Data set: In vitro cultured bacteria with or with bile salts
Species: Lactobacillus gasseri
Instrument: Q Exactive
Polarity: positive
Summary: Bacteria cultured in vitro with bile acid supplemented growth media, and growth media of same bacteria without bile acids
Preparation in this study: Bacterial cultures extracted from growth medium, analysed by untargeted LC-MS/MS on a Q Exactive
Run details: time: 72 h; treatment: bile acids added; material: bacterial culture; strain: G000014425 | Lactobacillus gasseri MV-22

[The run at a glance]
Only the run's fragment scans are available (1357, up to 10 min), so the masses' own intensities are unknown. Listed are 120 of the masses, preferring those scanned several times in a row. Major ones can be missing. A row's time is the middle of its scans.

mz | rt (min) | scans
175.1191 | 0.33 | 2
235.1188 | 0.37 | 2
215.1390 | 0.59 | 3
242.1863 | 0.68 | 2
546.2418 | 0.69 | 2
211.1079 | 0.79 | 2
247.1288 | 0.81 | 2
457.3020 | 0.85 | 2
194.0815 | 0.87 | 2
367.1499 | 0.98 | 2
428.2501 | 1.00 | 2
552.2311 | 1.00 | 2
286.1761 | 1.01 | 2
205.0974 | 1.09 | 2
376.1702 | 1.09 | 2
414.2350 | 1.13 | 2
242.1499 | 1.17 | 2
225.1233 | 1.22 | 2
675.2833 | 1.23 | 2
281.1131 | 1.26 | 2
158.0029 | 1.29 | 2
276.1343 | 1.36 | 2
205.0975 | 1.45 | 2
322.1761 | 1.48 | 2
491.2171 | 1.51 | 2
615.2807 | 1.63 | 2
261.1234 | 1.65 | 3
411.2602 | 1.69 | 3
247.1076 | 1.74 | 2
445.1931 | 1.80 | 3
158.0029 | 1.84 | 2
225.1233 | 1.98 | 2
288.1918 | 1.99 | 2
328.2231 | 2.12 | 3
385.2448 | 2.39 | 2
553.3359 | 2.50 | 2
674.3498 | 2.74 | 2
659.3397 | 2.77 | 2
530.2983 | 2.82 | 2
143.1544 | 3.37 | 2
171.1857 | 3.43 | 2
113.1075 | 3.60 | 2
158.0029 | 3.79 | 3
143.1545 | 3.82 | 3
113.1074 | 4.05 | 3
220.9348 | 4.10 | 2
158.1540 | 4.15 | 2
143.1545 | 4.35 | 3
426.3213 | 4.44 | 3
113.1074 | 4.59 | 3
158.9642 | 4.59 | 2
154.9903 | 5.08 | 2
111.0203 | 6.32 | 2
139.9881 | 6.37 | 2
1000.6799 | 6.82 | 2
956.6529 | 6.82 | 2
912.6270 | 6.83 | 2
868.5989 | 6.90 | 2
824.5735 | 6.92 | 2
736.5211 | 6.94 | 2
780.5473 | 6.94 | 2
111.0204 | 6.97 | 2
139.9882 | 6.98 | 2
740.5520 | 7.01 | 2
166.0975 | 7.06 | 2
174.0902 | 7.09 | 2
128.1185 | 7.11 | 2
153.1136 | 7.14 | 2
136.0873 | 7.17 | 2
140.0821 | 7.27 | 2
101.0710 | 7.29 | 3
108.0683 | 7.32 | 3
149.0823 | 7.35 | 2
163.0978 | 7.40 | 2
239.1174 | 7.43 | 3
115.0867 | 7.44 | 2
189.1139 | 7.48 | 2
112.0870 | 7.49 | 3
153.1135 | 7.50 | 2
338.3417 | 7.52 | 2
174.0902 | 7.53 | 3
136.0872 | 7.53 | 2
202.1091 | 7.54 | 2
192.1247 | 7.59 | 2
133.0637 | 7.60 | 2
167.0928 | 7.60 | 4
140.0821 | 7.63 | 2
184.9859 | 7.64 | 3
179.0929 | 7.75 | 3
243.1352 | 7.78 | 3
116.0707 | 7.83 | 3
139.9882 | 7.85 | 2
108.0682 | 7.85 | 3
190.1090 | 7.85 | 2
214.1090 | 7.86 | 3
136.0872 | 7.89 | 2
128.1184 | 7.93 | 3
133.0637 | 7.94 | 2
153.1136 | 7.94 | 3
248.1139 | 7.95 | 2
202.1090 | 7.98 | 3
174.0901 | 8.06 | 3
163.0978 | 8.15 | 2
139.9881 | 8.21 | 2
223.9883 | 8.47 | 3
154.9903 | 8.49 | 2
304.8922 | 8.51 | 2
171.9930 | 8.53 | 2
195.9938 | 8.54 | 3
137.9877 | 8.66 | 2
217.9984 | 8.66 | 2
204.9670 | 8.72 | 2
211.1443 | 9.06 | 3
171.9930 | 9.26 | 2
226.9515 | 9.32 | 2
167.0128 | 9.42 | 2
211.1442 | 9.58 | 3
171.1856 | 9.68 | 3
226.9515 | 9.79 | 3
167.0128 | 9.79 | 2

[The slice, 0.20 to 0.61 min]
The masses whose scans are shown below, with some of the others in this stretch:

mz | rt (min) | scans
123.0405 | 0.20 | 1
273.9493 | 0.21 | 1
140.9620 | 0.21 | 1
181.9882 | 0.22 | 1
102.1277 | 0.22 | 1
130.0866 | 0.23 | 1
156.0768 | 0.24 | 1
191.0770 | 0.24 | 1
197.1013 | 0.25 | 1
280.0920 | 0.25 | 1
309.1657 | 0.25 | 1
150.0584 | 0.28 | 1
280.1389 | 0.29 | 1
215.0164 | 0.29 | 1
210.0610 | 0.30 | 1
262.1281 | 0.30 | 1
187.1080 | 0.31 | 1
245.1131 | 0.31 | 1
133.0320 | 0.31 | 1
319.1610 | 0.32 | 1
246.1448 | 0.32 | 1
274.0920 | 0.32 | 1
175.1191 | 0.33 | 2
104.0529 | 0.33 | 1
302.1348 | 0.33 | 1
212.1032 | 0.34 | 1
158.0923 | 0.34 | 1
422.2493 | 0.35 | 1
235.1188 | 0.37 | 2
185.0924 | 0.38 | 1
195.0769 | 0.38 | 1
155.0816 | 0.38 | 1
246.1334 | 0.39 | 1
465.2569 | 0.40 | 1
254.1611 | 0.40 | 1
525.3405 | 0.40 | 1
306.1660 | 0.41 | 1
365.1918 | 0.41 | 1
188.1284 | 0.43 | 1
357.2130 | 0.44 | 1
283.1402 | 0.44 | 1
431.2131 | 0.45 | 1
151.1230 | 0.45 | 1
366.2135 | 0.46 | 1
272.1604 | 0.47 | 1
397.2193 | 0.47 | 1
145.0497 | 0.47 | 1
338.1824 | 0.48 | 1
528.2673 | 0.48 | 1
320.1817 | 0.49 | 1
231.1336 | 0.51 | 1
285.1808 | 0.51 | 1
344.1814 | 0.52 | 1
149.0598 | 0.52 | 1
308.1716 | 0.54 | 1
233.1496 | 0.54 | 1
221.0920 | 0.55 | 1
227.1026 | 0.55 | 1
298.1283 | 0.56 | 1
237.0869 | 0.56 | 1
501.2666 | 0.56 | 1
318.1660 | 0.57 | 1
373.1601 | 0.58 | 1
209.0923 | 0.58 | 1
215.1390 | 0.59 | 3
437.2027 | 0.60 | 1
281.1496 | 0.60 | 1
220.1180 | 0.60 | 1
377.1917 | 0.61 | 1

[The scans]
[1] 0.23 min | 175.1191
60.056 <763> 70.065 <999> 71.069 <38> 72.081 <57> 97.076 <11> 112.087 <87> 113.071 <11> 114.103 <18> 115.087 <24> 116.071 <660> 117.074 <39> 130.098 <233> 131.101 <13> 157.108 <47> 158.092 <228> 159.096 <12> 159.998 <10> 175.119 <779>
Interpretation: Arginine, C6H14N4O2, [M+H]+, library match (level 2). SMILES N=C(N)NCCCC(N)C(=O)O. Compound class: Organic acids and derivatives / Carboxylic acids and derivatives.
Assigned peaks:
  m/z 70.065 C4H8N+
  m/z 72.081 C4H10N+
  m/z 112.087 C5H10N3+ loss of CH5NO2
  m/z 113.071 C5H9N2O+ loss of CH6N2O
  m/z 114.103 C5H12N3+ loss of CH3NO2
  m/z 115.087 C5H11N2O+ loss of CH4N2O
  m/z 116.071 C5H10NO2+ (*CCCC(N)C(=O)O)
  m/z 130.098 C5H12N3O+ loss of CH3NO
  m/z 157.108 C6H13N4O+ loss of H2O
  m/z 158.092 C6H12N3O2+ loss of NH3
  m/z 175.119 C6H15N4O2+ precursor

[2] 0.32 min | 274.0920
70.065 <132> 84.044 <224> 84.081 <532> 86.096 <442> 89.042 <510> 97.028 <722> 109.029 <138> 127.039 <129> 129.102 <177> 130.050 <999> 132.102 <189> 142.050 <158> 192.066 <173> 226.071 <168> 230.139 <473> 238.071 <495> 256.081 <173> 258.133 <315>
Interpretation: Ion formula probably C11H16NO7+. Estimated probability 0.74.
Assigned peaks:
  m/z 70.065 C4H8N+
  m/z 84.044 C4H6NO+
  m/z 84.081 C5H10N+
  m/z 86.096 C5H12N+
  m/z 97.028 C5H5O2+
  m/z 109.029 C6H5O2+
  m/z 127.039 C6H7O3+
  m/z 130.050 C5H8NO3+
  m/z 142.050 C6H8NO3+
  m/z 192.066 C10H10NO3+
  m/z 226.071 C10H12NO5+ loss of CH4O2
  m/z 238.071 C11H12NO5+ loss of 2 H2O
  m/z 256.081 C11H14NO6+ loss of H2O

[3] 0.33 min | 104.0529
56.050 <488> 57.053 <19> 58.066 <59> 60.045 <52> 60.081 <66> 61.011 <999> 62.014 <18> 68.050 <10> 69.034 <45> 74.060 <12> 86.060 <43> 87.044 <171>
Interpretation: Composition C4H10NS+; not identified further. Possibly formed in the source. Estimated probability 1.00.
Assigned peaks:
  m/z 56.050 C3H6N+ loss of CH4S
  m/z 58.066 C3H8N+ loss of CH2S
  m/z 60.081 C3H10N+ loss of CS
  m/z 61.011 C2H5S+ loss of C2H5N

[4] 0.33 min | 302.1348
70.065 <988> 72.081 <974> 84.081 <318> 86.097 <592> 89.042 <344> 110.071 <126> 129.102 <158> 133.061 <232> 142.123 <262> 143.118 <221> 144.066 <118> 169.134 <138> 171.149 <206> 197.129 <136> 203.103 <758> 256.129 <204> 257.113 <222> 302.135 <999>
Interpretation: Ion C12H20N3O6+, likely [M+H]+ of C12H19N3O6; structure open. Estimated probability 0.73.
Possible structures for C12H19N3O6 [M+H]+ (probability):
  Glypromate, NCC(=O)N1CCCC1C(=O)NC(CCC(=O)O)C(=O)O 31%
  Pro-Gly-Glu, O=C(O)CCC(NC(=O)CNC(=O)C1CCCN1)C(=O)O 4%
  not listed 65%
Assigned peaks:
  m/z 70.065 C4H8N+
  m/z 72.081 C4H10N+
  m/z 84.081 C5H10N+
  m/z 86.097 C5H12N+
  m/z 110.071 C5H8N3+
  m/z 129.102 C6H13N2O+
  m/z 133.061 C4H9N2O3+
  m/z 142.123 C8H16NO+
  m/z 143.118 C7H15N2O+
  m/z 144.066 C6H10NO3+
  m/z 169.134 C9H17N2O+
  m/z 171.149 C9H19N2O+
  m/z 197.129 C10H17N2O2+
  m/z 203.103 C8H15N2O4+ loss of C4H5NO2
  m/z 256.129 C11H18N3O4+ loss of CH2O2
  m/z 257.113 C11H17N2O5+ loss of CH3NO
  m/z 302.135 C12H20N3O6+ precursor

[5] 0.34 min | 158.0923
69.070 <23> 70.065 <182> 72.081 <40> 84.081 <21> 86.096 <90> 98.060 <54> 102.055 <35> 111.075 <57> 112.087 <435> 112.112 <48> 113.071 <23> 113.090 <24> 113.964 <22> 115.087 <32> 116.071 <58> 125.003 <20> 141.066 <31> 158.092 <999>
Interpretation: Elutes with scan 1, and the two masses fit one molecule, C6H14N4O2, as [M+H]+ there and [M+H-NH3]+ here. That would make the ion C6H12N3O2+.
Assigned peaks:
  m/z 69.070 C5H9+ loss of CH3N3O2
  m/z 70.065 C4H8N+ loss of C2H4N2O2
  m/z 72.081 C4H10N+ loss of C2H2N2O2
  m/z 84.081 C5H10N+ loss of CH2N2O2
  m/z 86.096 C5H12N+ loss of CN2O2
  m/z 98.060 C5H8NO+ loss of CH4N2O
  m/z 102.055 C4H8NO2+ loss of C2H4N2
  m/z 112.087 C5H10N3+ loss of CH2O2
  m/z 113.071 C5H9N2O+ loss of CH3NO
  m/z 115.087 C5H11N2O+ loss of HNCO
  m/z 116.071 C5H10NO2+ loss of CH2N2
  m/z 141.066 C6H9N2O2+ loss of NH3
  m/z 158.092 C6H12N3O2+ precursor

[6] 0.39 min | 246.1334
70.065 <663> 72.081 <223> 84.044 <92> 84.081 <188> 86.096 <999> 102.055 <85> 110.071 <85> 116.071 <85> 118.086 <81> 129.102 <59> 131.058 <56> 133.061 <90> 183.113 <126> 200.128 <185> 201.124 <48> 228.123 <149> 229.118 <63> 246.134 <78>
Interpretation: Composition C11H20NO5+; not identified further. Estimated probability 0.95. Class: Carboxylic acids and derivatives.
Assigned peaks:
  m/z 70.065 C4H8N+
  m/z 72.081 C4H10N+
  m/z 84.044 C4H6NO+
  m/z 84.081 C5H10N+
  m/z 86.096 C5H12N+
  m/z 102.055 C4H8NO2+
  m/z 116.071 C5H10NO2+
  m/z 118.086 C5H12NO2+
  m/z 200.128 C10H18NO3+ loss of CH2O2
  m/z 228.123 C11H18NO4+ loss of H2O
  m/z 246.134 C11H20NO5+ precursor

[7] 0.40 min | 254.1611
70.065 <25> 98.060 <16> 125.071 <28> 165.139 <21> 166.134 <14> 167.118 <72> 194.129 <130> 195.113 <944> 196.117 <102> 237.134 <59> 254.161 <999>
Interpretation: Composition C11H20N5O2+; not identified further. Estimated probability 1.00. Class: Carboxylic acids and derivatives.
Assigned peaks:
  m/z 167.118 C9H15N2O+ loss of C2H5N3O
  m/z 194.129 C10H16N3O+ loss of CH4N2O
  m/z 195.113 C10H15N2O2+ loss of CH5N3
  m/z 237.134 C11H17N4O2+ loss of NH3
  m/z 254.161 C11H20N5O2+ precursor

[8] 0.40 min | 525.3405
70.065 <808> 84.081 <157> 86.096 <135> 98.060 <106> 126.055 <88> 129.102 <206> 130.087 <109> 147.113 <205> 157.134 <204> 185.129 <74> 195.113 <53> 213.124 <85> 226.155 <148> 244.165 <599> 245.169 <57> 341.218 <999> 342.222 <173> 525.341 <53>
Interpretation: Ion C25H45N6O6+, likely [M+H]+ of C25H44N6O6; structure open. Estimated probability 0.97. Class: Polypeptides.
Possible structures for C25H44N6O6 [M+H]+ (probability):
  CCC(C)C(NC(=O)C(C)N)C(=O)N1CCCC1C(=O)N1CCCC1C(=O)NC(CCCCN)C(=O)O (in silico) 15%
  CC(C)CC(NC(=O)C(C)N)C(=O)N1CCCC1C(=O)N1CCCC1C(=O)NC(CCCCN)C(=O)O (in silico) 9%
  not listed 76%
Assigned peaks:
  m/z 70.065 C4H8N+
  m/z 84.081 C5H10N+
  m/z 86.096 C5H12N+
  m/z 98.060 C5H8NO+
  m/z 126.055 C6H8NO2+
  m/z 129.102 C6H13N2O+
  m/z 130.087 C6H12NO2+
  m/z 147.113 C6H15N2O2+
  m/z 157.134 C8H17N2O+
  m/z 185.129 C9H17N2O2+
  m/z 195.113 C10H15N2O2+
  m/z 213.124 C10H17N2O3+
  m/z 226.155 C11H20N3O2+
  m/z 244.165 C11H22N3O3+
  m/z 341.218 C16H29N4O4+
  m/z 525.341 C25H45N6O6+ precursor

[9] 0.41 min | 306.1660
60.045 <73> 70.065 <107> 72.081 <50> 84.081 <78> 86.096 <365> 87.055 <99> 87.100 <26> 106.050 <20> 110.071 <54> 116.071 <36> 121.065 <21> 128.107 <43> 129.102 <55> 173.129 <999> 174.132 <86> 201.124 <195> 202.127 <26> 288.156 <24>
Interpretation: Ion C12H24N3O6+, likely [M+H]+ of C12H23N3O6; structure open. Estimated probability 0.97. Class: Polypeptides.
Possible structures for C12H23N3O6 [M+H]+ (probability):
  Ser-Leu-Ser, CC(C)CC(NC(=O)C(N)CO)C(=O)NC(CO)C(=O)O 16%
  Ser-Ile-Ser, CCC(C)C(NC(=O)C(N)CO)C(=O)NC(CO)C(=O)O 4%
  not listed 80%
Assigned peaks:
  m/z 60.045 C2H6NO+
  m/z 70.065 C4H8N+
  m/z 72.081 C4H10N+
  m/z 84.081 C5H10N+
  m/z 86.096 C5H12N+
  m/z 87.055 C3H7N2O+
  m/z 110.071 C5H8N3+
  m/z 128.107 C7H14NO+
  m/z 129.102 C6H13N2O+
  m/z 173.129 C8H17N2O2+
  m/z 201.124 C9H17N2O3+

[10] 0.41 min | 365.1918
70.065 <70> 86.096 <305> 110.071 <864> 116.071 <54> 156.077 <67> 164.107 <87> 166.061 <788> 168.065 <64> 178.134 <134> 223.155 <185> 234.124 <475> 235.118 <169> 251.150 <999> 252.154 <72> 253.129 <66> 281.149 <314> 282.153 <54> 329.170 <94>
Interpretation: Ion formula probably C15H29N2O8+. This spectrum alone may not be enough to confirm it.

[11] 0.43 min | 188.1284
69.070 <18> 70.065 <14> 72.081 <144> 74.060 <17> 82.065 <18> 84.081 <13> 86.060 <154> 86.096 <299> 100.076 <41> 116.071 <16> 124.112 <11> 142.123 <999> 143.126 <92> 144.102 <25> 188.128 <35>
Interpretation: Composition C9H18NO3+; not identified further. Estimated probability 1.00. Class: Carboxylic acids and derivatives.
Assigned peaks:
  m/z 72.081 C4H10N+
  m/z 86.060 C4H8NO+
  m/z 86.096 C5H12N+
  m/z 100.076 C5H10NO+ loss of C4H8O2
  m/z 142.123 C8H16NO+ loss of CH2O2
  m/z 188.128 C9H18NO3+ precursor

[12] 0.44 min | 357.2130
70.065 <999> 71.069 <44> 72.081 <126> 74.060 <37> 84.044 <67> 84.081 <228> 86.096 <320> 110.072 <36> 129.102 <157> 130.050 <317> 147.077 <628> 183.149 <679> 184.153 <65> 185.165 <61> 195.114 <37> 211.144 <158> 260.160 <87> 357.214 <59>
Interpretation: Ion C16H29N4O5+, likely [M+H]+ of C16H28N4O5; structure open. Estimated probability 0.94.
Possible structures for C16H28N4O5 [M+H]+ (probability):
  Leu-Pro-Gln, CC(C)CC(N)C(=O)N1CCCC1C(=O)NC(CCC(N)=O)C(=O)O 24%
  Ile-Pro-Gln, CCC(C)C(N)C(=O)N1CCCC1C(=O)NC(CCC(N)=O)C(=O)O 15%
  not listed 61%
Assigned peaks:
  m/z 70.065 C4H8N+
  m/z 72.081 C4H10N+
  m/z 84.044 C4H6NO+
  m/z 84.081 C5H10N+
  m/z 86.096 C5H12N+
  m/z 129.102 C6H13N2O+
  m/z 130.050 C5H8NO3+
  m/z 147.077 C5H11N2O3+
  m/z 183.149 C10H19N2O+
  m/z 185.165 C10H21N2O+
  m/z 211.144 C11H19N2O2+
  m/z 260.160 C11H22N3O4+ loss of C5H7NO
  m/z 357.214 C16H29N4O5+ precursor

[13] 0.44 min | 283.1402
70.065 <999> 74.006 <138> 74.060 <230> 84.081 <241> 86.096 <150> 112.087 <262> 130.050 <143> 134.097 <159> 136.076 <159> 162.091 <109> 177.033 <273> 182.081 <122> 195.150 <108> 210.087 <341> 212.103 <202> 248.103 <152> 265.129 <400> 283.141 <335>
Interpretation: Ion formula probably C12H19N4O4+. This scan alone may not settle the call. Estimated probability 0.79.
Assigned peaks:
  m/z 70.065 C4H8N+
  m/z 74.060 C3H8NO+
  m/z 84.081 C5H10N+
  m/z 86.096 C5H12N+
  m/z 112.087 C5H10N3+
  m/z 130.050 C5H8NO3+
  m/z 134.097 C9H12N+
  m/z 136.076 C8H10NO+
  m/z 162.091 C10H12NO+
  m/z 182.081 C9H12NO3+
  m/z 195.150 C11H19N2O+ loss of CN2O3
  m/z 210.087 C9H12N3O3+ loss of C3H7NO
  m/z 212.103 C9H14N3O3+ loss of C3H5NO
  m/z 248.103 C12H14N3O3+ loss of H2O + NH3
  m/z 265.129 C12H17N4O3+ loss of H2O
  m/z 283.141 C12H19N4O4+ precursor

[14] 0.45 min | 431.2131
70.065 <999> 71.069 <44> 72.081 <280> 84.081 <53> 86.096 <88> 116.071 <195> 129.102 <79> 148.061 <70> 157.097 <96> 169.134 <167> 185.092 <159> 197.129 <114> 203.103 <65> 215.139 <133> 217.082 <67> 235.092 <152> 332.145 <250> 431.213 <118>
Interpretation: Ion C18H31N4O8+, likely [M+H]+ of C18H30N4O8; structure open. Estimated probability 0.98. Class: Polypeptides.
Possible structures for C18H30N4O8 [M+H]+ (probability):
  CC(C)C(N)C(=O)N1CCCC1C(=O)NC(CO)C(=O)NC(CCC(=O)O)C(=O)O (in silico) 20%
  not listed 80%
Assigned peaks:
  m/z 70.065 C4H8N+
  m/z 72.081 C4H10N+
  m/z 84.081 C5H10N+
  m/z 86.096 C5H12N+
  m/z 116.071 C5H10NO2+
  m/z 129.102 C6H13N2O+
  m/z 148.061 C5H10NO4+
  m/z 157.097 C7H13N2O2+
  m/z 169.134 C9H17N2O+
  m/z 185.092 C8H13N2O3+
  m/z 197.129 C10H17N2O2+
  m/z 203.103 C8H15N2O4+
  m/z 215.139 C10H19N2O3+
  m/z 217.082 C8H13N2O5+
  m/z 235.092 C8H15N2O6+
  m/z 332.145 C13H22N3O7+ loss of C5H9NO
  m/z 431.213 C18H31N4O8+ precursor

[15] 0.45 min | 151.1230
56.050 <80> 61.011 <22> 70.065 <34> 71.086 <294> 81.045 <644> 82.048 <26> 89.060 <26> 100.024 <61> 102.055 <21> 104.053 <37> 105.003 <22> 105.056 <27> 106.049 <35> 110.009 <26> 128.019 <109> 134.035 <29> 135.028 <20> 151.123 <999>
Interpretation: Composition C9H15N2+; not identified further. Estimated probability 0.93.
Possible structures for C9H15N2 [M]+ (probability):
  1-pentylpyridazin-1-ium, CCCCC[n+]1ccccn1 10%
  1-pentylpyrazin-1-ium, CCCCC[n+]1ccncc1 8%
  not listed 82%
Assigned peaks:
  m/z 56.050 C3H6N+ loss of C6H9N
  m/z 70.065 C4H8N+ loss of C5H7N
  m/z 71.086 C5H11+ loss of C4H4N2
  m/z 81.045 C4H5N2+ loss of C5H10
  m/z 151.123 C9H15N2+ precursor

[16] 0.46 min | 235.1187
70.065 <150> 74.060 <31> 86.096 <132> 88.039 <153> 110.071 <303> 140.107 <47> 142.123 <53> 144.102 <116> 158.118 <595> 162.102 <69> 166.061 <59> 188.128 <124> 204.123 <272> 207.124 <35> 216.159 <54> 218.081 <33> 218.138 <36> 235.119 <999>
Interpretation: Composition C11H15N4O2+; not identified further. This scan alone may not settle the call.

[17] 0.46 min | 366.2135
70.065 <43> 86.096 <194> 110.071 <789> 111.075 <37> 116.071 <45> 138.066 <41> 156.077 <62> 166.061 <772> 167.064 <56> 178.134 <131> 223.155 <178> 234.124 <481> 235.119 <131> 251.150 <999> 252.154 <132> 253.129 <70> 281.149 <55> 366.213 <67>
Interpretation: Tentatively CC(C)CC(N)C(=O)NC(Cc1cnc[nH]1)C(=O)N1CCCC1C(=O)O or a related isomer (C17H27N5O4, [M+H]+). Estimated probability 0.52.
Possible structures for C17H27N5O4 [M+H]+ (probability):
  CC(C)CC(N)C(=O)NC(Cc1cnc[nH]1)C(=O)N1CCCC1C(=O)O 39%
  CCC(C)C(N)C(=O)NC(Cc1cnc[nH]1)C(=O)N1CCCC1C(=O)O 17%
  not listed 44%
Assigned peaks:
  m/z 70.065 C4H8N+
  m/z 86.096 C5H12N+
  m/z 110.071 C5H8N3+
  m/z 116.071 C5H10NO2+
  m/z 138.066 C6H8N3O+
  m/z 156.077 C6H10N3O2+
  m/z 166.061 C7H8N3O2+
  m/z 178.134 C10H16N3+
  m/z 223.155 C11H19N4O+
  m/z 234.124 C12H16N3O2+
  m/z 235.119 C11H15N4O2+
  m/z 251.150 C12H19N4O2+
  m/z 253.129 C11H17N4O3+
  m/z 281.149 C14H21N2O4+ loss of C3H7N3
  m/z 366.213 C17H28N5O4+ precursor

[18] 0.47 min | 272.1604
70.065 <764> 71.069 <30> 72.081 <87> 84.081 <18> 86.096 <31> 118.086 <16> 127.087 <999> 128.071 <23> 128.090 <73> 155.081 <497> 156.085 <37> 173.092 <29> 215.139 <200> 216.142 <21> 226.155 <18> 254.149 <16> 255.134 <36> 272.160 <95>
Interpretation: Tentatively Gly-Pro-Val, CC(C)C(NC(=O)C1CCCN1C(=O)CN)C(=O)O or a related isomer (C12H21N3O4, [M+H]+). Estimated probability 0.68. Class: Polypeptides.
Assigned peaks:
  m/z 70.065 C4H8N+
  m/z 72.081 C4H10N+
  m/z 127.087 C6H11N2O+
  m/z 155.081 C7H11N2O2+
  m/z 215.139 C10H19N2O3+ loss of C2H3NO
  m/z 272.160 C12H22N3O4+ precursor

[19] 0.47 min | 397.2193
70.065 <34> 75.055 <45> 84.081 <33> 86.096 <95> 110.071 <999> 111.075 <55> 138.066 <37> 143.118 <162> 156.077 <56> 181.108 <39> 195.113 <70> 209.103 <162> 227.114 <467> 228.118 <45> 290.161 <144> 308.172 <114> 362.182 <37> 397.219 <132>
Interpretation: Ion C17H29N6O5+, likely [M+H]+ of C17H28N6O5; structure open. Estimated probability 0.99. Class: Polypeptides.
Possible structures for C17H28N6O5 [M+H]+ (probability):
  CC(C)CC(NC(=O)CN)C(=O)NC(Cc1cnc[nH]1)C(=O)NC(C)C(=O)O (in silico) 12%
  CCC(C)C(NC(=O)CN)C(=O)NC(Cc1cnc[nH]1)C(=O)NC(C)C(=O)O (in silico) 10%
  not listed 78%
Assigned peaks:
  m/z 75.055 C2H7N2O+
  m/z 86.096 C5H12N+
  m/z 110.071 C5H8N3+
  m/z 143.118 C7H15N2O+
  m/z 156.077 C6H10N3O2+
  m/z 195.113 C10H15N2O2+
  m/z 209.103 C9H13N4O2+
  m/z 227.114 C9H15N4O3+
  m/z 290.161 C14H20N5O2+
  m/z 308.172 C14H22N5O3+ loss of C3H7NO2
  m/z 397.219 C17H29N6O5+ precursor

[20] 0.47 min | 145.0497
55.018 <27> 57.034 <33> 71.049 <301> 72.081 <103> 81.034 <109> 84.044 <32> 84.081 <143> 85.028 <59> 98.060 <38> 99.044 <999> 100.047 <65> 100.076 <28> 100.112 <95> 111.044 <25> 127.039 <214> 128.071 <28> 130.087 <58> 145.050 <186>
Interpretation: Neutral losses: H2O to 127.039, CH2O2 to 99.044, CH2O2 + H2O to 81.034, C2H2O3 to 71.049. By mass alone: 127.039 C6H7O3+, 99.044 C5H7O2+, 85.028 C4H5O2+, 81.034 C5H5O+, 71.049 C4H7O+.

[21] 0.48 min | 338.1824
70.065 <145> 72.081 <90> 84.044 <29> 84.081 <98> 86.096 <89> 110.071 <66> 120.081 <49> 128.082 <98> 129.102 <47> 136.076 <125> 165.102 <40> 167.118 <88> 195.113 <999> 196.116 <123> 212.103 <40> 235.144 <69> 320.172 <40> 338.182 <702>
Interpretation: Composition C15H24N5O4+; not identified further. Estimated probability 1.00. Class: Carboxylic acids and derivatives.
Assigned peaks:
  m/z 70.065 C4H8N+
  m/z 72.081 C4H10N+
  m/z 84.081 C5H10N+
  m/z 86.096 C5H12N+
  m/z 110.071 C5H8N3+
  m/z 120.081 C8H10N+
  m/z 128.082 C5H10N3O+
  m/z 129.102 C6H13N2O+
  m/z 136.076 C8H10NO+
  m/z 165.102 C9H13N2O+
  m/z 167.118 C9H15N2O+
  m/z 195.113 C10H15N2O2+
  m/z 212.103 C9H14N3O3+
  m/z 235.144 C13H19N2O2+
  m/z 338.182 C15H24N5O4+ precursor

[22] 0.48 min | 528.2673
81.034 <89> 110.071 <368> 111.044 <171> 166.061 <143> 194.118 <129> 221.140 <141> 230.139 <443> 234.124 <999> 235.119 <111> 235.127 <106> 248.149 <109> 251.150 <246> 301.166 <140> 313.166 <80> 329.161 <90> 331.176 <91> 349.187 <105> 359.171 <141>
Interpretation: Ion C23H38N5O9+, likely [M+H]+ of C23H37N5O9; structure open. Estimated probability 0.80.
Possible structures for C23H37N5O9 [M+H]+ (probability):
  CC(C)CC(NCC(=O)C(O)C(O)C(O)CO)C(=O)NC(Cc1cnc[nH]1)C(=O)N1CCCC1C(=O)O (in silico) 17%
  CCC(C)C(NCC(=O)C(O)C(O)C(O)CO)C(=O)NC(Cc1cnc[nH]1)C(=O)N1CCCC1C(=O)O (in silico) 3%
  not listed 80%
Assigned peaks:
  m/z 81.034 C5H5O+
  m/z 110.071 C5H8N3+
  m/z 111.044 C6H7O2+
  m/z 166.061 C7H8N3O2+
  m/z 194.118 C11H16NO2+
  m/z 230.139 C11H20NO4+
  m/z 234.124 C12H16N3O2+
  m/z 248.149 C11H22NO5+
  m/z 251.150 C12H19N4O2+
  m/z 301.166 C16H21N4O2+
  m/z 313.166 C16H25O6+
  m/z 329.161 C16H25O7+
  m/z 359.171 C17H27O8+

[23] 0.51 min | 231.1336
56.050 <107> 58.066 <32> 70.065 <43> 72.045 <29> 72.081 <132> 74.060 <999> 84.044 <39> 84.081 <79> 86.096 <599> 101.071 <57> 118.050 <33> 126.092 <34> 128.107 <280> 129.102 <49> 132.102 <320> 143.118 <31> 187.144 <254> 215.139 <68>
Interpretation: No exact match. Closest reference: Thr-Ile, CCC(C)C(NC(=O)C(N)C(C)O)C(=O)O ([M+H]+ 233.1496), shifted by -2.0157 (-H2). Ion C10H19N2O4+, neutral C10H18N2O4. Treat the relationship as a lead only.
Assigned peaks:
  m/z 56.050 C3H6N+
  m/z 58.066 C3H8N+
  m/z 70.065 C4H8N+
  m/z 72.045 C3H6NO+
  m/z 72.081 C4H10N+
  m/z 74.060 C3H8NO+
  m/z 84.044 C4H6NO+
  m/z 84.081 C5H10N+
  m/z 86.096 C5H12N+
  m/z 101.071 C4H9N2O+
  m/z 118.050 C4H8NO3+
  m/z 129.102 C6H13N2O+
  m/z 132.102 C6H14NO2+ loss of C4H5NO2
  m/z 143.118 C7H15N2O+ loss of C3H4O3
  m/z 187.144 C9H19N2O2+ loss of CO2

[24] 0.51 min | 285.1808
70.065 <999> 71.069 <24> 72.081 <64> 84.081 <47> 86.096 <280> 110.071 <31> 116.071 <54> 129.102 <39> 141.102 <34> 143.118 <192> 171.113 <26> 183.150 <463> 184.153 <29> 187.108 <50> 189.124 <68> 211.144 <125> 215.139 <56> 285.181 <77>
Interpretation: Ion C14H25N2O4+, likely [M+H]+ of C14H24N2O4; structure open. Estimated probability 0.83.
Assigned peaks:
  m/z 70.065 C4H8N+
  m/z 72.081 C4H10N+
  m/z 84.081 C5H10N+
  m/z 86.096 C5H12N+
  m/z 116.071 C5H10NO2+
  m/z 143.118 C7H15N2O+
  m/z 183.150 C10H19N2O+
  m/z 187.108 C8H15N2O3+ loss of C6H10O
  m/z 189.124 C8H17N2O3+ loss of C6H8O
  m/z 211.144 C11H19N2O2+ loss of C3H6O2
  m/z 215.139 C10H19N2O3+ loss of C4H6O
  m/z 285.181 C14H25N2O4+ precursor

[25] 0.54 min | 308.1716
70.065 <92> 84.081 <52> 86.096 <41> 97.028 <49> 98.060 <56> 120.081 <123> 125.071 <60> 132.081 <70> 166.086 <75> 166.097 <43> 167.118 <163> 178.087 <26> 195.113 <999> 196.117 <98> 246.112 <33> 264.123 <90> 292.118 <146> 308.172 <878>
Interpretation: Ion formula probably C14H22N5O3+. Another ion of the same compound would help confirm this. Estimated probability 0.81.
Assigned peaks:
  m/z 70.065 C4H8N+
  m/z 84.081 C5H10N+
  m/z 86.096 C5H12N+
  m/z 97.028 C5H5O2+
  m/z 98.060 C5H8NO+
  m/z 120.081 C8H10N+
  m/z 125.071 C6H9N2O+
  m/z 132.081 C9H10N+
  m/z 166.086 C9H12NO2+
  m/z 166.097 C8H12N3O+
  m/z 167.118 C9H15N2O+
  m/z 195.113 C10H15N2O2+
  m/z 308.172 C14H22N5O3+ precursor

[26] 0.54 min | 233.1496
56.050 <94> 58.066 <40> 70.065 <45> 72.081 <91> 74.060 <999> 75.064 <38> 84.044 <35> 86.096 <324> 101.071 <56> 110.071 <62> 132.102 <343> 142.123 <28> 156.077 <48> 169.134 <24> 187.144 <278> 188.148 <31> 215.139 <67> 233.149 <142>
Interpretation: Ion C10H21N2O4+, likely [M+H]+ of C10H20N2O4; structure open. Estimated probability 0.98. Class: Carboxylic acids and derivatives.
Assigned peaks:
  m/z 56.050 C3H6N+
  m/z 70.065 C4H8N+
  m/z 72.081 C4H10N+
  m/z 74.060 C3H8NO+
  m/z 86.096 C5H12N+
  m/z 101.071 C4H9N2O+
  m/z 132.102 C6H14NO2+
  m/z 187.144 C9H19N2O2+ loss of CH2O2
  m/z 215.139 C10H19N2O3+ loss of H2O
  m/z 233.149 C10H21N2O4+ precursor

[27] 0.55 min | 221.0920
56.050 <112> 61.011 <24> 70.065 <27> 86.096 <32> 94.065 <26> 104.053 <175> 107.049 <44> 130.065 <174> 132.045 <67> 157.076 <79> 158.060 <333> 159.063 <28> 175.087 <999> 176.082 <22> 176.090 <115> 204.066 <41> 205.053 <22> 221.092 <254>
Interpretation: Tentatively Oxindolylalanine, NC(CC1C(=O)Nc2ccccc21)C(=O)O (C11H12N2O3, [M+H]+). Estimated probability 0.62.
Possible structures for C11H12N2O3 [M+H]+ (probability):
  Oxindolylalanine, NC(CC1C(=O)Nc2ccccc21)C(=O)O 62%
  O=C(O)C1CC2c3ccccc3NOC2N1 4%
  2-(3-amino-2-oxo-3,4-dihydro-1H-quinolin-4-yl)acetic acid, NC1C(=O)Nc2ccccc2C1CC(=O)O 4%
  O=C(O)C1CC2(O)c3ccccc3NC2N1 3%
  not listed 27%
Assigned peaks:
  m/z 56.050 C3H6N+
  m/z 107.049 C7H7O+
  m/z 130.065 C9H8N+ loss of C2H5NO3
  m/z 132.045 C8H6NO+ loss of C3H7NO2
  m/z 157.076 C10H9N2+ loss of CH2O2 + H2O
  m/z 158.060 C10H8NO+ loss of CH5NO2
  m/z 175.087 C10H11N2O+ loss of CH2O2
  m/z 204.066 C11H10NO3+ loss of NH3
  m/z 221.092 C11H13N2O3+ precursor

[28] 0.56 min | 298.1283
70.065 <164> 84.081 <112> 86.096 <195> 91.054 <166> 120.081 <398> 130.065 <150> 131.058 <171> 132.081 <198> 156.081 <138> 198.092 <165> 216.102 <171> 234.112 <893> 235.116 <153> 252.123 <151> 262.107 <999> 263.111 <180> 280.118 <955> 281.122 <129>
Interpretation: Ion C14H20NO6+, likely [M+H]+ of C14H19NO6; structure open. Estimated probability 0.96. Class: Carboxylic acids and derivatives.
Possible structures for C14H19NO6 [M+H]+ (probability):
  O=C(O)C(Cc1ccccc1)NCC1(O)OCC(O)C1O 24%
  O=C(O)C(Cc1ccccc1)NCC(=O)C(O)C(O)CO 19%
  not listed 57%
Assigned peaks:
  m/z 70.065 C4H8N+
  m/z 84.081 C5H10N+
  m/z 86.096 C5H12N+
  m/z 91.054 C7H7+
  m/z 120.081 C8H10N+
  m/z 130.065 C9H8N+
  m/z 132.081 C9H10N+
  m/z 156.081 C11H10N+
  m/z 198.092 C13H12NO+
  m/z 216.102 C13H14NO2+
  m/z 234.112 C13H16NO3+ loss of CH2O2 + H2O
  m/z 252.123 C13H18NO4+ loss of CH2O2
  m/z 262.107 C14H16NO4+ loss of 2 H2O
  m/z 280.118 C14H18NO5+ loss of H2O

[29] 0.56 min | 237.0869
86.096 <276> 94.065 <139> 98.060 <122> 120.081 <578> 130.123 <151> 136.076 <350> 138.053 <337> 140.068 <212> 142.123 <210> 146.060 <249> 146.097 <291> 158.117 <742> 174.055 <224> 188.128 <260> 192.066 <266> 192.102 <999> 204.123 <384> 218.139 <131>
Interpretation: Ion formula probably C11H13N2O4+. Some main peaks are unassigned, so the spectrum may be mixed.

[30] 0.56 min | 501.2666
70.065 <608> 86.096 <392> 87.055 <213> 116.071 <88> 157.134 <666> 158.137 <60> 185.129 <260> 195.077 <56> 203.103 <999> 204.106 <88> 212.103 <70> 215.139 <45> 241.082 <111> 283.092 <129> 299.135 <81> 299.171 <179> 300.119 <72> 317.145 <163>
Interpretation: Ion C21H37N6O8+, likely [M+H]+ of C21H36N6O8; structure open. Estimated probability 0.99. Class: Polypeptides.
Possible structures for C21H36N6O8 [M+H]+ (probability):
  CC(C)CC(NC(=O)C(C)N)C(=O)NC(CC(N)=O)C(=O)N1CCCC1C(=O)NC(CO)C(=O)O (in silico) 16%
  CC(C)CC(NC(=O)C(C)N)C(=O)NC(CC(N)=O)C(=O)NC(CO)C(=O)N1CCCC1C(=O)O 3%
  not listed 81%
Assigned peaks:
  m/z 70.065 C4H8N+
  m/z 86.096 C5H12N+
  m/z 87.055 C3H7N2O+
  m/z 116.071 C5H10NO2+
  m/z 157.134 C8H17N2O+
  m/z 185.129 C9H17N2O2+
  m/z 195.077 C9H11N2O3+
  m/z 203.103 C8H15N2O4+
  m/z 212.103 C9H14N3O3+
  m/z 215.139 C10H19N2O3+
  m/z 241.082 C10H13N2O5+
  m/z 283.092 C12H15N2O6+
  m/z 299.135 C12H19N4O5+
  m/z 300.119 C12H18N3O6+
  m/z 317.145 C12H21N4O6+

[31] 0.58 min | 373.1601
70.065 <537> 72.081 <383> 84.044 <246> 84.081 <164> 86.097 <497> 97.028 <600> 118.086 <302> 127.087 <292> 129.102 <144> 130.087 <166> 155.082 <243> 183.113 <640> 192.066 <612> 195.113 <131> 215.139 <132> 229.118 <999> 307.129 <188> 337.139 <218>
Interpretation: Ion formula probably C16H25N2O8+. Estimated probability 0.80.
Assigned peaks:
  m/z 70.065 C4H8N+
  m/z 72.081 C4H10N+
  m/z 84.044 C4H6NO+
  m/z 84.081 C5H10N+
  m/z 86.097 C5H12N+
  m/z 97.028 C5H5O2+
  m/z 118.086 C5H12NO2+
  m/z 127.087 C6H11N2O+
  m/z 129.102 C6H13N2O+
  m/z 130.087 C6H12NO2+
  m/z 155.082 C7H11N2O2+
  m/z 183.113 C9H15N2O2+
  m/z 192.066 C10H10NO3+
  m/z 195.113 C10H15N2O2+
  m/z 215.139 C10H19N2O3+
  m/z 229.118 C10H17N2O4+
  m/z 307.129 C15H19N2O5+
  m/z 337.139 C16H21N2O6+ loss of 2 H2O

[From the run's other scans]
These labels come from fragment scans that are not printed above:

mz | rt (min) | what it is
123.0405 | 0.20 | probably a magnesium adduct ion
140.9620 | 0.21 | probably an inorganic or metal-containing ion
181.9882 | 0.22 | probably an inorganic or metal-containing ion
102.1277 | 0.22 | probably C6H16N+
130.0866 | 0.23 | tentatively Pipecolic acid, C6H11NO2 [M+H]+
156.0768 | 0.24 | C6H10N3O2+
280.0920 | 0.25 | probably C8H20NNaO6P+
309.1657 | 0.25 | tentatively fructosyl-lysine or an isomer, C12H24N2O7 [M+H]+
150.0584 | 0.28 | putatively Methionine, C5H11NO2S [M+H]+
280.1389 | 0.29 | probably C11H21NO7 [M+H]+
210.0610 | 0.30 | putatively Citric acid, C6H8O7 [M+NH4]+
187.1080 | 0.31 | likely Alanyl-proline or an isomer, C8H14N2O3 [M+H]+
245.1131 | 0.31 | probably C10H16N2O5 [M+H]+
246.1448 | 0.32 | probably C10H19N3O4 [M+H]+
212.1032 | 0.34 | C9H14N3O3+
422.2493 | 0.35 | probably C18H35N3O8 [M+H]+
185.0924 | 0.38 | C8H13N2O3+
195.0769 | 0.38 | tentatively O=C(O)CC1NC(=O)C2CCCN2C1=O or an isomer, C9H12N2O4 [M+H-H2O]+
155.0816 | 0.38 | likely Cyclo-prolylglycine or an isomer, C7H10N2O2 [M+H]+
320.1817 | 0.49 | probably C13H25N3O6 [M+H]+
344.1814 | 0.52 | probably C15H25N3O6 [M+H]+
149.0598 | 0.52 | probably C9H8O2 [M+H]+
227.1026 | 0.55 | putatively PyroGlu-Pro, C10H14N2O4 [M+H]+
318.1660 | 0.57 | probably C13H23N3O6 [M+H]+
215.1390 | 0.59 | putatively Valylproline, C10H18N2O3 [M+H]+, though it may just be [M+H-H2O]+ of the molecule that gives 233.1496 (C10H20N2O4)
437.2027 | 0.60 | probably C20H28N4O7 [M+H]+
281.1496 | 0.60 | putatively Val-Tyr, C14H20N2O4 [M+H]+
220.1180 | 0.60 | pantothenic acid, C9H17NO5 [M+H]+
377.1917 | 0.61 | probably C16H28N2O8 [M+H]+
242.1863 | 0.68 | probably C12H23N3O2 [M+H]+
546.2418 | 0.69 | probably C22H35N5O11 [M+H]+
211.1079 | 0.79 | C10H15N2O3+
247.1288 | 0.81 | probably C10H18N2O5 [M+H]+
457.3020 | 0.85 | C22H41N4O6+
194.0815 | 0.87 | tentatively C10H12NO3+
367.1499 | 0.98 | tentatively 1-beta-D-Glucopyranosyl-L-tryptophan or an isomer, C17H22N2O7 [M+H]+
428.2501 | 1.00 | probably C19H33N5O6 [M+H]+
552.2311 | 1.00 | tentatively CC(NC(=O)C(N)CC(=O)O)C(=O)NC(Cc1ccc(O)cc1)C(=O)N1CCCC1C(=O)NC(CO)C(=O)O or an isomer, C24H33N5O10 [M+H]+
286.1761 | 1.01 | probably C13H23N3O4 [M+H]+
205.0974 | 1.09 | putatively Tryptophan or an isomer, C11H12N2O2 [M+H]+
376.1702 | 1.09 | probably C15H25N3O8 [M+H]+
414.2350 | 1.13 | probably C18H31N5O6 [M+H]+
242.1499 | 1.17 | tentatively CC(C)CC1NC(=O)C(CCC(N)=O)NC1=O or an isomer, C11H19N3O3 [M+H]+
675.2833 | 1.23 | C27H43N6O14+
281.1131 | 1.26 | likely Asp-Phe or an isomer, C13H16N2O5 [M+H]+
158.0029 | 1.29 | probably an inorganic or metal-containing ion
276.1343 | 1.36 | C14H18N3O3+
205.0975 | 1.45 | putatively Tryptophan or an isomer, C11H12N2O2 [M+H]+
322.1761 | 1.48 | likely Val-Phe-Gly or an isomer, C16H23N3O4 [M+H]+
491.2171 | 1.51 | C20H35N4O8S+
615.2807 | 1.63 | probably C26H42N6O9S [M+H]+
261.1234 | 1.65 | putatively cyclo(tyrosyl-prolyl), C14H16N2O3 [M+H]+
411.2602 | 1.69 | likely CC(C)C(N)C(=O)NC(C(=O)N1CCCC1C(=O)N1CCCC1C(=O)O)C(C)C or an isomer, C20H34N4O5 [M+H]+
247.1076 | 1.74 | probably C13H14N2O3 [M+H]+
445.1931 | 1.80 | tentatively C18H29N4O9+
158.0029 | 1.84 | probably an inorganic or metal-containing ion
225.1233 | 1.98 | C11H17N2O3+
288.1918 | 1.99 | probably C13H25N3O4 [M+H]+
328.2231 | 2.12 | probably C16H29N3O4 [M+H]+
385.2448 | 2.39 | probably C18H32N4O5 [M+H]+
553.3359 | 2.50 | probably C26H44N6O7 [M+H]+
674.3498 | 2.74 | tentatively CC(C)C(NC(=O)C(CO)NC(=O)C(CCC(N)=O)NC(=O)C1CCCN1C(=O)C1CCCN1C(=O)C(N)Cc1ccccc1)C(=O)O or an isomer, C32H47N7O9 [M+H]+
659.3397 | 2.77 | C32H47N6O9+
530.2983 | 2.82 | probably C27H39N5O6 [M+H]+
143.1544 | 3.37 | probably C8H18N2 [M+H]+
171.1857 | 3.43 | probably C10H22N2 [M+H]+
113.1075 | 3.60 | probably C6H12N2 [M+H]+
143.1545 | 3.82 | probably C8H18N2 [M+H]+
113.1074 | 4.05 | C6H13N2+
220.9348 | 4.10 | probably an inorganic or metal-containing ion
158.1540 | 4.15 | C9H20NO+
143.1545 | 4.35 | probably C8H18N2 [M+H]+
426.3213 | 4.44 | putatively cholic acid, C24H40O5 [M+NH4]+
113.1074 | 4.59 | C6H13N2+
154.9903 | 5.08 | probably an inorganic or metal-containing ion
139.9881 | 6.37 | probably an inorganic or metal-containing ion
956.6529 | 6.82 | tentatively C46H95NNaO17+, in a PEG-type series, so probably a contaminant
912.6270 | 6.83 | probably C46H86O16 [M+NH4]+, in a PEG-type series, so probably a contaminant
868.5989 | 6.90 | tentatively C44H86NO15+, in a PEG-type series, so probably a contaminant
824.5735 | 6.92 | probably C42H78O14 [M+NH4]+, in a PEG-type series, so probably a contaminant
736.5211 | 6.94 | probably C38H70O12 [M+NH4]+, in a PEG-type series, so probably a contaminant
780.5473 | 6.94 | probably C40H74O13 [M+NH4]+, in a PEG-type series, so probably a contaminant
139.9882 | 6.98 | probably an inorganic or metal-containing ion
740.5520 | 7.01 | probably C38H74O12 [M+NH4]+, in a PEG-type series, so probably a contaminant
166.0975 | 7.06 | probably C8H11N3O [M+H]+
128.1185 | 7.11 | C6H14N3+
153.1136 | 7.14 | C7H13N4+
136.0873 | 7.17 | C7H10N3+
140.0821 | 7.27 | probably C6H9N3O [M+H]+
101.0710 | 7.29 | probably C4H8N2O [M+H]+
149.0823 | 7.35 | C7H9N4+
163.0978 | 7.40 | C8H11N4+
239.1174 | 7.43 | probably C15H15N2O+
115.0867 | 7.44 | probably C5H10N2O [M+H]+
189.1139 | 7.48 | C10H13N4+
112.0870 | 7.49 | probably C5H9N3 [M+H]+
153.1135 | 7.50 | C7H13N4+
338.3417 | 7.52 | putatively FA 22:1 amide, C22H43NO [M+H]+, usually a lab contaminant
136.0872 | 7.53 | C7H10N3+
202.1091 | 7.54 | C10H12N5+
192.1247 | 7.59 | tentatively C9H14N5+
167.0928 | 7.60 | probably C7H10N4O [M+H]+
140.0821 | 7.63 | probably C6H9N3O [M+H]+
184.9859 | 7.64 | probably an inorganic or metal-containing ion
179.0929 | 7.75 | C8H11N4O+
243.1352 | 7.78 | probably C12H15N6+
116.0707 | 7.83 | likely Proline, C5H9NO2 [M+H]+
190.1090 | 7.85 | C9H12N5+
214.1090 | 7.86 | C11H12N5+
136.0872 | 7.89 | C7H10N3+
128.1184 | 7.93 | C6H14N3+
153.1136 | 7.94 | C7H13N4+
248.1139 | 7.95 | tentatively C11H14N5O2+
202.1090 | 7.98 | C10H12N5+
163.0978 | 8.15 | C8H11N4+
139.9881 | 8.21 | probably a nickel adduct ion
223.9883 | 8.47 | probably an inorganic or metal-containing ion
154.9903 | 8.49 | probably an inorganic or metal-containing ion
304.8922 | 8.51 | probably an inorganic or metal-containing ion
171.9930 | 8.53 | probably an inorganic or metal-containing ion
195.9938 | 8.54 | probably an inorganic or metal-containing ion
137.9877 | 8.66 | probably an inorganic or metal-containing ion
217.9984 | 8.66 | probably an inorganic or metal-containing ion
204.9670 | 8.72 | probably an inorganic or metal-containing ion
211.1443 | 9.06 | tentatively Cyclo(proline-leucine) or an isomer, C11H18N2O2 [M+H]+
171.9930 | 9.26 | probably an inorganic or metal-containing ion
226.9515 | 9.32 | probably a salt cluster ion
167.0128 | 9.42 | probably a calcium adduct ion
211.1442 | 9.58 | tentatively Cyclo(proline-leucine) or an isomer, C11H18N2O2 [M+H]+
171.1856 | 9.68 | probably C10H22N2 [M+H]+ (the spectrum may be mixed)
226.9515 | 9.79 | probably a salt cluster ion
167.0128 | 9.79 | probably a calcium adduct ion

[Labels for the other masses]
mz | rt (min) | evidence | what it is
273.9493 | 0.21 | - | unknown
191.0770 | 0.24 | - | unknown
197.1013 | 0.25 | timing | probably [M+Na]+ of the molecule that gives 175.1191 (putatively Arginine)
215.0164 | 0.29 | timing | probably [M+Na]+ of the molecule that gives 210.0610 (putatively Citric acid)
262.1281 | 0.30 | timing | probably [M+H-H2O]+ of the molecule that gives 280.1389 (C11H21NO7)
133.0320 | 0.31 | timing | probably [M+H-NH3]+ of the molecule that gives 150.0584 (putatively Methionine)
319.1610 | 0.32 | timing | probably [M+NH4]+ of the molecule that gives 302.1348 (C12H19N3O6)
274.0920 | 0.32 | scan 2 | tentatively C11H16NO7+
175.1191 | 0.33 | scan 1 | putatively Arginine, C6H14N4O2 [M+H]+
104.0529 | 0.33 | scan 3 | C4H10NS+
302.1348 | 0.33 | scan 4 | probably C12H19N3O6 [M+H]+
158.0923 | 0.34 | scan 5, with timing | probably [M+H-NH3]+ of the molecule that gives 175.1191 (putatively Arginine)
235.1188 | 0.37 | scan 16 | probably C11H15N4O2+
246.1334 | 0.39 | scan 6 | C11H20NO5+
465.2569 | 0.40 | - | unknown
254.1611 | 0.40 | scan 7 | C11H20N5O2+
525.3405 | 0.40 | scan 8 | probably C25H44N6O6 [M+H]+
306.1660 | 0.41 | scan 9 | probably C12H23N3O6 [M+H]+
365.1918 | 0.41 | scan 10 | tentatively C15H29N2O8+
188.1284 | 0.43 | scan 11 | C9H18NO3+
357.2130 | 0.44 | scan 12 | probably C16H28N4O5 [M+H]+
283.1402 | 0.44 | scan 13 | tentatively C12H19N4O4+
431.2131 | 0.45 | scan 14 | probably C18H30N4O8 [M+H]+
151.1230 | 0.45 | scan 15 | C9H15N2+
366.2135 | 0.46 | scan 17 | tentatively CC(C)CC(N)C(=O)NC(Cc1cnc[nH]1)C(=O)N1CCCC1C(=O)O or an isomer, C17H27N5O4 [M+H]+
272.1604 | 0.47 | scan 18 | tentatively Gly-Pro-Val or an isomer, C12H21N3O4 [M+H]+
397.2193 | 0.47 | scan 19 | probably C17H28N6O5 [M+H]+
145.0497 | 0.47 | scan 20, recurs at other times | unknown (perhaps background, or a peak's tail)
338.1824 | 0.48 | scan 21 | C15H24N5O4+
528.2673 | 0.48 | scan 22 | probably C23H37N5O9 [M+H]+
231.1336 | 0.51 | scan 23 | probably C10H18N2O4 [M+H]+
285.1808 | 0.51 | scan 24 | probably C14H24N2O4 [M+H]+
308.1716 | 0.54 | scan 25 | tentatively C14H22N5O3+
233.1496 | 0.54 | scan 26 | probably C10H20N2O4 [M+H]+
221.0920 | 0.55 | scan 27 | tentatively Oxindolylalanine, C11H12N2O3 [M+H]+
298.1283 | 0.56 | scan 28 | probably C14H19NO6 [M+H]+
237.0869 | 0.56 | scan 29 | tentatively C11H13N2O4+ (the spectrum may be mixed)
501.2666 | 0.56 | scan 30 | probably C21H36N6O8 [M+H]+
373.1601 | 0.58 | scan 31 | tentatively C16H25N2O8+
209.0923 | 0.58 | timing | probably [M+H-H2O]+ of the molecule that gives 227.1026 (putatively PyroGlu-Pro)
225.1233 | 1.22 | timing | probably [M+H-NH3]+ of the molecule that gives 242.1499 (tentatively CC(C)CC1NC(=O)C(CCC(N)=O)NC1=O or an isomer)
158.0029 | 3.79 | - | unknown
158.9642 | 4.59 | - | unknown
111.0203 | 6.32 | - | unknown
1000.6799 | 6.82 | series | likely an ethoxylated polymer, in a series with steps of C2H4O
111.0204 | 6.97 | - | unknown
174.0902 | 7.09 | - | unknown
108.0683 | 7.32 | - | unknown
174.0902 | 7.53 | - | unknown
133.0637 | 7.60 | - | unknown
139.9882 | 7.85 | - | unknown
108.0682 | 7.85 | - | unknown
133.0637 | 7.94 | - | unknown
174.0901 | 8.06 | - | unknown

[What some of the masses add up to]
- At 0.28 min, 2 masses probably come from one molecule, putatively Methionine (C5H11NO2S): 150.0584 [M+H]+ and 133.0320 [M+H-NH3]+.
- At 0.29 min, 2 masses probably come from one molecule, C11H21NO7: 280.1389 [M+H]+ and 262.1281 [M+H-H2O]+.
- At 0.30 min, 2 masses probably come from one molecule, putatively Citric acid (C6H8O7): 210.0610 [M+NH4]+ and 215.0164 [M+Na]+.
- At 0.33 min, 3 masses probably come from one molecule, putatively Arginine (C6H14N4O2): 175.1191 [M+H]+, 197.1013 [M+Na]+ and 158.0923 [M+H-NH3]+.
- At 0.33 min, 2 masses probably come from one molecule, C12H19N3O6: 302.1348 [M+H]+ and 319.1610 [M+NH4]+.
- At 0.55 min, 2 masses probably come from one molecule, putatively PyroGlu-Pro (C10H14N2O4): 227.1026 [M+H]+ and 209.0923 [M+H-H2O]+.
- At 1.17 min, 2 masses probably come from one molecule, tentatively CC(C)CC1NC(=O)C(CCC(N)=O)NC1=O or an isomer (C11H19N3O3): 242.1499 [M+H]+ and 225.1233 [M+H-NH3]+.